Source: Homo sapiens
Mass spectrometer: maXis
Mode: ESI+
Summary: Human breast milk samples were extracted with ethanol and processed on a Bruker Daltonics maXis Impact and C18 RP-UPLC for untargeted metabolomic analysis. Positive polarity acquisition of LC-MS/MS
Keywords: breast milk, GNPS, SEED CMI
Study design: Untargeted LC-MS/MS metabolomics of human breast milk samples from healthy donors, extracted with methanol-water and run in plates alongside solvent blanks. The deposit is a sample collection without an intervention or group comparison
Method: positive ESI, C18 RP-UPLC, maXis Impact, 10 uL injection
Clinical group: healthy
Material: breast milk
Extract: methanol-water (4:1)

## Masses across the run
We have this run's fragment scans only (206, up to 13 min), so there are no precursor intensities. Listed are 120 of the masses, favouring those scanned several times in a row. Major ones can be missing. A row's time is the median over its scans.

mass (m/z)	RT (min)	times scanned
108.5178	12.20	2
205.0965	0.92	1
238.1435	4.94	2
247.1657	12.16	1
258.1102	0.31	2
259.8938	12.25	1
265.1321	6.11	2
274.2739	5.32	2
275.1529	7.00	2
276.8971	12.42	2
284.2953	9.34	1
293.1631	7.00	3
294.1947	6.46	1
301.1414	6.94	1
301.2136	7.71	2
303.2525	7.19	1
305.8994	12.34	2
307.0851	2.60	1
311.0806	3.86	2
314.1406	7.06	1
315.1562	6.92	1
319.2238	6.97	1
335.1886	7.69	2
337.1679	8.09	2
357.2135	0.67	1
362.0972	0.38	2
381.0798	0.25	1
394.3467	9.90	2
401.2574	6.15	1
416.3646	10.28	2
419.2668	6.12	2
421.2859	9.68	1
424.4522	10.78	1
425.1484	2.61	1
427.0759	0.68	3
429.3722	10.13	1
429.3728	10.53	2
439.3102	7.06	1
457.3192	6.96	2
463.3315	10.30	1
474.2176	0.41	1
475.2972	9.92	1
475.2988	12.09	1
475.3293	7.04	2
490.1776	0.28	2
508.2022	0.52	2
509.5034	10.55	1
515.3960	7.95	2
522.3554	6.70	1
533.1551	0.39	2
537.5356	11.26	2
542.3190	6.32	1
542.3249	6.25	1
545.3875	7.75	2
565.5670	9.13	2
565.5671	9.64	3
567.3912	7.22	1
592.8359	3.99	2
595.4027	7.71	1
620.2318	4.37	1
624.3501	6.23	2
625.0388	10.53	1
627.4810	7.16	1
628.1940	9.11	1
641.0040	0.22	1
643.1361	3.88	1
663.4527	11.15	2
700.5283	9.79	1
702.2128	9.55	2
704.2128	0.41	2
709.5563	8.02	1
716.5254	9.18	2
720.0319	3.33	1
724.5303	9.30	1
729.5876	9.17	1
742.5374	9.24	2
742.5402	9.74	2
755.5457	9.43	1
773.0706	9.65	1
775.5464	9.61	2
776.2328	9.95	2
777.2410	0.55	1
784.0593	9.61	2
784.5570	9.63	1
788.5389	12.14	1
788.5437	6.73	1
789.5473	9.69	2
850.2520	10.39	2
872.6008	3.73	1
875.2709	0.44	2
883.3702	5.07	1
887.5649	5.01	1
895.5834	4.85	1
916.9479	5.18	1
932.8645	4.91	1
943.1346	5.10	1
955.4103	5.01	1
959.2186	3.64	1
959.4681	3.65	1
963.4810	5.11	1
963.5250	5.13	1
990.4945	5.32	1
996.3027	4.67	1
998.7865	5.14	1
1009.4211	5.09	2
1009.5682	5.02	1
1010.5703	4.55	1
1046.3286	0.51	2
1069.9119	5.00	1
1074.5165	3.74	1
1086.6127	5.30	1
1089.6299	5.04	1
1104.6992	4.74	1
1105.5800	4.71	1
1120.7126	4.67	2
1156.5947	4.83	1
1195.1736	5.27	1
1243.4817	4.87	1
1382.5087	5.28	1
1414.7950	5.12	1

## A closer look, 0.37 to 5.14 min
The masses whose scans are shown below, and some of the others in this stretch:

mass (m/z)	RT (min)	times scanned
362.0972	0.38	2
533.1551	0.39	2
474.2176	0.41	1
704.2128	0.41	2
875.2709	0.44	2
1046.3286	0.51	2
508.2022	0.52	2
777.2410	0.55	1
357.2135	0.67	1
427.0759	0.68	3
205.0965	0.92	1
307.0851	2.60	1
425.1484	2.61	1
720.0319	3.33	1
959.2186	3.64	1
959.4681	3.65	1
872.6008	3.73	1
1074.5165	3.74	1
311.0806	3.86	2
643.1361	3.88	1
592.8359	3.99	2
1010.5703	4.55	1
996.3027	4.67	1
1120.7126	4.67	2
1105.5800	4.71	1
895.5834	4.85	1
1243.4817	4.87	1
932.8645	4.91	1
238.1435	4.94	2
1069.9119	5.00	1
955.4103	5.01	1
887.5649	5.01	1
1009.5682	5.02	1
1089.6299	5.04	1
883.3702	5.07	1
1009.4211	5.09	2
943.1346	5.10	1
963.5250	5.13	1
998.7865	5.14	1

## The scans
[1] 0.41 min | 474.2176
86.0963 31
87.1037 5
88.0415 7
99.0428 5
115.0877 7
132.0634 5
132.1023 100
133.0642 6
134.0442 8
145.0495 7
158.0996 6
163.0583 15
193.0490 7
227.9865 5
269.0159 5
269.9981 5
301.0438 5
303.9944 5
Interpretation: By mass alone: 132.1023 C6H14NO2+, 86.0963 C5H12N+. Possible markers: 86.0963 (leucine or isoleucine immonium). No formula scored well. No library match.

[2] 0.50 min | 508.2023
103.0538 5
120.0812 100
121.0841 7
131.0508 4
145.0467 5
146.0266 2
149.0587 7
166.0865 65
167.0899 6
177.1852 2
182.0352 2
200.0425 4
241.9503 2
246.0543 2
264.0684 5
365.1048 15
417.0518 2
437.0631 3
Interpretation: By mass alone: 120.0812 C8H10N+, 103.0538 C8H7+. Possible markers: 120.0812 (phenylalanine immonium). No formula scored well. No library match.

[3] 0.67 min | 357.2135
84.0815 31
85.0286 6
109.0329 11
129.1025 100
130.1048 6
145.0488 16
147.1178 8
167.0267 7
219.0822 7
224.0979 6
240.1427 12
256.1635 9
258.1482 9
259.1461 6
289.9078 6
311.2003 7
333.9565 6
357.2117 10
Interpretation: Ion C16H29N4O5+, likely [M+H]+ of C16H28N4O5; structure open. This scan alone may not settle the call.
Assigned peaks:
- m/z 357.2117 C16H29N4O5+ (precursor)
- m/z 147.1178 C11H15+
- m/z 145.0488 C6H9O4+
- m/z 129.1025 C6H13N2O+
- m/z 85.0286 C4H5O2+
- m/z 84.0815 C5H10N+

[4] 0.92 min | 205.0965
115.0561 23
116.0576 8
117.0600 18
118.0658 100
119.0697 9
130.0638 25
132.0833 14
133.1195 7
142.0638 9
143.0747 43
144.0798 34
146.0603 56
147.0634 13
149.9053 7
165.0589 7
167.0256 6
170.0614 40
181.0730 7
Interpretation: Ion C11H13N2O2+, likely [M+H]+ of C11H12N2O2; structure open. This scan alone may not settle the call.
Assigned peaks:
- m/z 146.0603 C9H8NO+ loss of C2H5NO
- m/z 144.0798 C10H10N+ loss of CH3NO2
- m/z 118.0658 C8H8N+ loss of C3H5NO2

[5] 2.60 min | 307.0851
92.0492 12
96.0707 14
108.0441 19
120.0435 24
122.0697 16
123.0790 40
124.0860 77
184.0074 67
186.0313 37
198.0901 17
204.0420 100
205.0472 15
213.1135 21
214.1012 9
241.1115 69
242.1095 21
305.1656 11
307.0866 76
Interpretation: [M+H]+ of C13H14N4O3S; best candidate, uncertain: Cc1cc(C)nc(NS(=O)(=O)c2ccc(NC=O)cc2)n1. Class: Benzene and substituted derivatives.
Assigned peaks:
- m/z 307.0866 C13H15N4O3S+ (precursor)
- m/z 213.1135 C12H13N4+ loss of CH2O3S
- m/z 198.0901 C11H10N4+•
- m/z 186.0313 C11H6O3+•
- m/z 124.0860 C6H10N3+
- m/z 123.0790 C6H9N3+•
- m/z 120.0435 C7H6NO+
- m/z 108.0441 C6H6NO+
- m/z 92.0492 C6H6N+
Ranked candidates for C13H14N4O3S [M+H]+:
- Cc1cc(C)nc(NS(=O)(=O)c2ccc(NC=O)cc2)n1, p=0.69
- none of these, p=0.31

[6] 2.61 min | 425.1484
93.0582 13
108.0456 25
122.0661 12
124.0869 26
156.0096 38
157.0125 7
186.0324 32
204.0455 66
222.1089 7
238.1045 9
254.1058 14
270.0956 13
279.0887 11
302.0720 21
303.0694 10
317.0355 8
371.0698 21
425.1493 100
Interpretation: Ion formula probably C18H25N4O6S+.
Assigned peaks:
- m/z 425.1493 C18H25N4O6S+ (precursor)
- m/z 317.0355 C15H11NO5S+•
- m/z 303.0694 C16H15O4S+
- m/z 302.0720 C15H14N2O3S+•
- m/z 270.0956 C16H16NOS+
- m/z 254.1058 C9H20NO5S+
- m/z 238.1045 C7H16N3O6+
- m/z 222.1089 C7H16N3O5+
- m/z 186.0324 C6H8N3O2S+
- m/z 124.0869 C6H10N3+
- m/z 93.0582 C6H7N+•
Ranked candidates for C18H24N4O6S [M+H]+:
- Cc1cc(C)nc(NS(=O)(=O)c2ccc(NC3OC(C)C(O)C(O)C3O)cc2)n1 (in silico), p=0.15
- none of these, p=0.85

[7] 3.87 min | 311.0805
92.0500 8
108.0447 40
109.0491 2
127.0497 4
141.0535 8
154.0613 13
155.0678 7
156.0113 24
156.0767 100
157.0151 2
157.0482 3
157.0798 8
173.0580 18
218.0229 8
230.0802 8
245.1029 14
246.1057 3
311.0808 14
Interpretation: [M+H]+ of C12H14N4O4S, probably Sulfadimethoxine, COc1cc(NS(=O)(=O)c2ccc(N)cc2)nc(OC)n1. Class: Benzene and substituted derivatives.
Assigned peaks:
- m/z 311.0808 C12H15N4O4S+ (precursor)
- m/z 245.1029 C12H13N4O2+ loss of H2O2S
- m/z 218.0229 C6H8N3O4S+ (*S(=O)(=O)Nc1cc(OC)nc(OC)n1)
- m/z 173.0580 C9H7N3O+•
- m/z 156.0767 C6H10N3O2+ (*Nc1cc(OC)nc(OC)n1)
- m/z 156.0113 C6H6NO2S+ (*S(=O)(=O)c1ccc(N)cc1)
- m/z 154.0613 C6H8N3O2+ (*Nc1cc(OC)nc(OC)n1)
- m/z 108.0447 C6H6NO+
- m/z 92.0500 C6H6N+ (*c1ccc(N)cc1)
Ranked candidates for C12H14N4O4S [M+H]+:
- Sulfadimethoxine, COc1cc(NS(=O)(=O)c2ccc(N)cc2)nc(OC)n1, p=0.78
- sulphamoprine, COc1cc(OC)nc(NS(=O)(=O)c2ccc(N)cc2)n1, p=0.09
- Sulfadoxine, COc1ncnc(NS(=O)(=O)c2ccc(N)cc2)c1OC, p=0.05
- none of these, p=0.08

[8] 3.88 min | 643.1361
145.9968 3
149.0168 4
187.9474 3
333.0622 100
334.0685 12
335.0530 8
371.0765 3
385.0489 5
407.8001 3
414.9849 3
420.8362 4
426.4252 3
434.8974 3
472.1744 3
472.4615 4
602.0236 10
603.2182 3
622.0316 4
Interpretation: Elutes with scan 7, and together they fit one molecule, C12H14N4O4S, as [M+H]+ there and [2M+Na]+ here. That would make the ion C24H28N8NaO8S2+.

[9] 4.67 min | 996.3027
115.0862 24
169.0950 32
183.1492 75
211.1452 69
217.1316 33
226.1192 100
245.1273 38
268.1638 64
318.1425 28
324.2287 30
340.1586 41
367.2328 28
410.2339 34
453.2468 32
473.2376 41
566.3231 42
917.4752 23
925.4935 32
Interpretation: By mass alone: 115.0862 C5H11N2O+. No formula scored well. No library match.

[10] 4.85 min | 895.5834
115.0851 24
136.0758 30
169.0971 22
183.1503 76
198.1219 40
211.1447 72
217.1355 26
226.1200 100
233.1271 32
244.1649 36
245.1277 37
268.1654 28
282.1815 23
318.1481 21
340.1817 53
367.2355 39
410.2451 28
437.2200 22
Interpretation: By mass alone: 136.0758 C8H10NO+. Possible markers: 136.0758 (tyrosine immonium). No formula scored well. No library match.

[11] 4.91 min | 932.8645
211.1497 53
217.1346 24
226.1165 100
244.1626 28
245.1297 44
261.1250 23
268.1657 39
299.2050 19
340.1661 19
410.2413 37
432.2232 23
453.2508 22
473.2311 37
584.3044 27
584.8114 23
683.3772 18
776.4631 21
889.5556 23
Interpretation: Ion formula probably C59H114NO6+. Much of the strong signal is not assigned to this ion.

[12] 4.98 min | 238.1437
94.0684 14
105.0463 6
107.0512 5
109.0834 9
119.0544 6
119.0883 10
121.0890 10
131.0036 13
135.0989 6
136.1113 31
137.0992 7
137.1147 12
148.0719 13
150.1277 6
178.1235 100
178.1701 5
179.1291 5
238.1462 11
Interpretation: Ion C13H20NO3+, likely [M+H]+ of C13H19NO3; structure open. This scan alone may not settle the call.
Assigned peaks:
- m/z 238.1462 C13H20NO3+ (precursor)
- m/z 178.1235 C11H16NO+ loss of C2H4O2
- m/z 150.1277 C10H16N+ loss of C3H4O3
- m/z 136.1113 C9H14N+
- m/z 121.0890 C8H11N+•

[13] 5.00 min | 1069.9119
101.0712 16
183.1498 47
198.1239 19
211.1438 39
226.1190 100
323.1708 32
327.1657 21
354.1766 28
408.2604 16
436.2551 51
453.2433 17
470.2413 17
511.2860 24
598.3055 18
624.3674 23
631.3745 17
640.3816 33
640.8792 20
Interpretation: By mass alone: 101.0712 C4H9N2O+. No formula scored well. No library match.

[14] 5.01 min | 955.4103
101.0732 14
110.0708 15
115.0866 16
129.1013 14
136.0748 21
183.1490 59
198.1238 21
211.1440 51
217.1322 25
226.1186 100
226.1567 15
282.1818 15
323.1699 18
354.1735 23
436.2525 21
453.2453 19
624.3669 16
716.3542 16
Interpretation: By mass alone: 115.0866 C5H11N2O+, 110.0708 C5H8N3+. Possible markers: 110.0708 (histidine immonium). No formula scored well. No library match.

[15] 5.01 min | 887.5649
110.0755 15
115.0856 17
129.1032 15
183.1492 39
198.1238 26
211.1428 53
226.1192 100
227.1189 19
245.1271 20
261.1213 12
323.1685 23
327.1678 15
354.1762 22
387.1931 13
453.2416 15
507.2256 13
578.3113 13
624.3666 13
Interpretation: No formula scored well. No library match.

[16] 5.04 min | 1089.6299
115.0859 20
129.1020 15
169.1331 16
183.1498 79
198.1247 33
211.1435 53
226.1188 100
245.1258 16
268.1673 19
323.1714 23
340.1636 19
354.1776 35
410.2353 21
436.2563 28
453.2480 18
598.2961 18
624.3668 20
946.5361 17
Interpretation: By mass alone: 115.0859 C5H11N2O+. No formula scored well. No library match.

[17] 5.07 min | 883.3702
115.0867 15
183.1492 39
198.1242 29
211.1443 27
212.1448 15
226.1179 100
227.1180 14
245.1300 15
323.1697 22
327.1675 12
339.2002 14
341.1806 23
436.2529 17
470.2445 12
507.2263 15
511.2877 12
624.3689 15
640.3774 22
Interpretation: By mass alone: 115.0867 C5H11N2O+. No formula scored well. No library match.

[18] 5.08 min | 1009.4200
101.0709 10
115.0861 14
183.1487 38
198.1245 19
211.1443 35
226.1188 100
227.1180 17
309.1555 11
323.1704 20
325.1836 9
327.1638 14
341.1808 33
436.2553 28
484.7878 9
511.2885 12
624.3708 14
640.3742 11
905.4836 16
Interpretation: By mass alone: 115.0861 C5H11N2O+, 101.0709 C4H9N2O+. No formula scored well. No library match.

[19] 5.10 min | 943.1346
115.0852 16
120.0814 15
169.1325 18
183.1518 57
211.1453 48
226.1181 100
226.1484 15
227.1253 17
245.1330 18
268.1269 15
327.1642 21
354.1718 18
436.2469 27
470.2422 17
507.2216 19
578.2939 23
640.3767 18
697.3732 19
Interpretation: By mass alone: 120.0814 C8H10N+. No formula scored well. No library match.

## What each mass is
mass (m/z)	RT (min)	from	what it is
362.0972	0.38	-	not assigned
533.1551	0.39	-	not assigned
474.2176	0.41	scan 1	not assigned
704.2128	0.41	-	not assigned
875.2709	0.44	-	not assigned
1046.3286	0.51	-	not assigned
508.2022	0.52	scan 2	not assigned
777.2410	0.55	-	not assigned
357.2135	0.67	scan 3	probably C16H28N4O5 [M+H]+
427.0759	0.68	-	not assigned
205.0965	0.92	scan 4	probably C11H12N2O2 [M+H]+
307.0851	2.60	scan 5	tentatively Cc1cc(C)nc(NS(=O)(=O)c2ccc(NC=O)cc2)n1, C13H14N4O3S [M+H]+
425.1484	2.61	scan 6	tentatively C18H25N4O6S+
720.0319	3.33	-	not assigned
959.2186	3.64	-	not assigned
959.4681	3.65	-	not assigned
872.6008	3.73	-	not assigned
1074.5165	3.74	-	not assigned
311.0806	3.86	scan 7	likely Sulfadimethoxine, C12H14N4O4S [M+H]+, often an added standard
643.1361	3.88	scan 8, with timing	probably [2M+Na]+ of the molecule that gives 311.0806 (likely Sulfadimethoxine), often an added standard
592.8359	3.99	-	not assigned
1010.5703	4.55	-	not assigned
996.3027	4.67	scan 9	not assigned
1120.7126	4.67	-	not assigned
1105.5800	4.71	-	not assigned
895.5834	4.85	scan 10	not assigned
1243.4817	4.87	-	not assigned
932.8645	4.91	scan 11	tentatively C59H114NO6+ (the spectrum may be mixed)
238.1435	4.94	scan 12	probably C13H19NO3 [M+H]+
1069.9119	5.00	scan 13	not assigned
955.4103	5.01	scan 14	not assigned
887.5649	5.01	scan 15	not assigned
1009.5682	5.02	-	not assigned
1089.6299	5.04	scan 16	not assigned
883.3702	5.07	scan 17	not assigned
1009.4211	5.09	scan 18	not assigned
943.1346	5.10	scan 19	not assigned
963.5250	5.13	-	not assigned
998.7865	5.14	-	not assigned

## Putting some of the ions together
- At 3.86 min, 2 masses probably come from one molecule, likely Sulfadimethoxine (C12H14N4O4S), often an added standard: 311.0806 [M+H]+ and 643.1361 [2M+Na]+.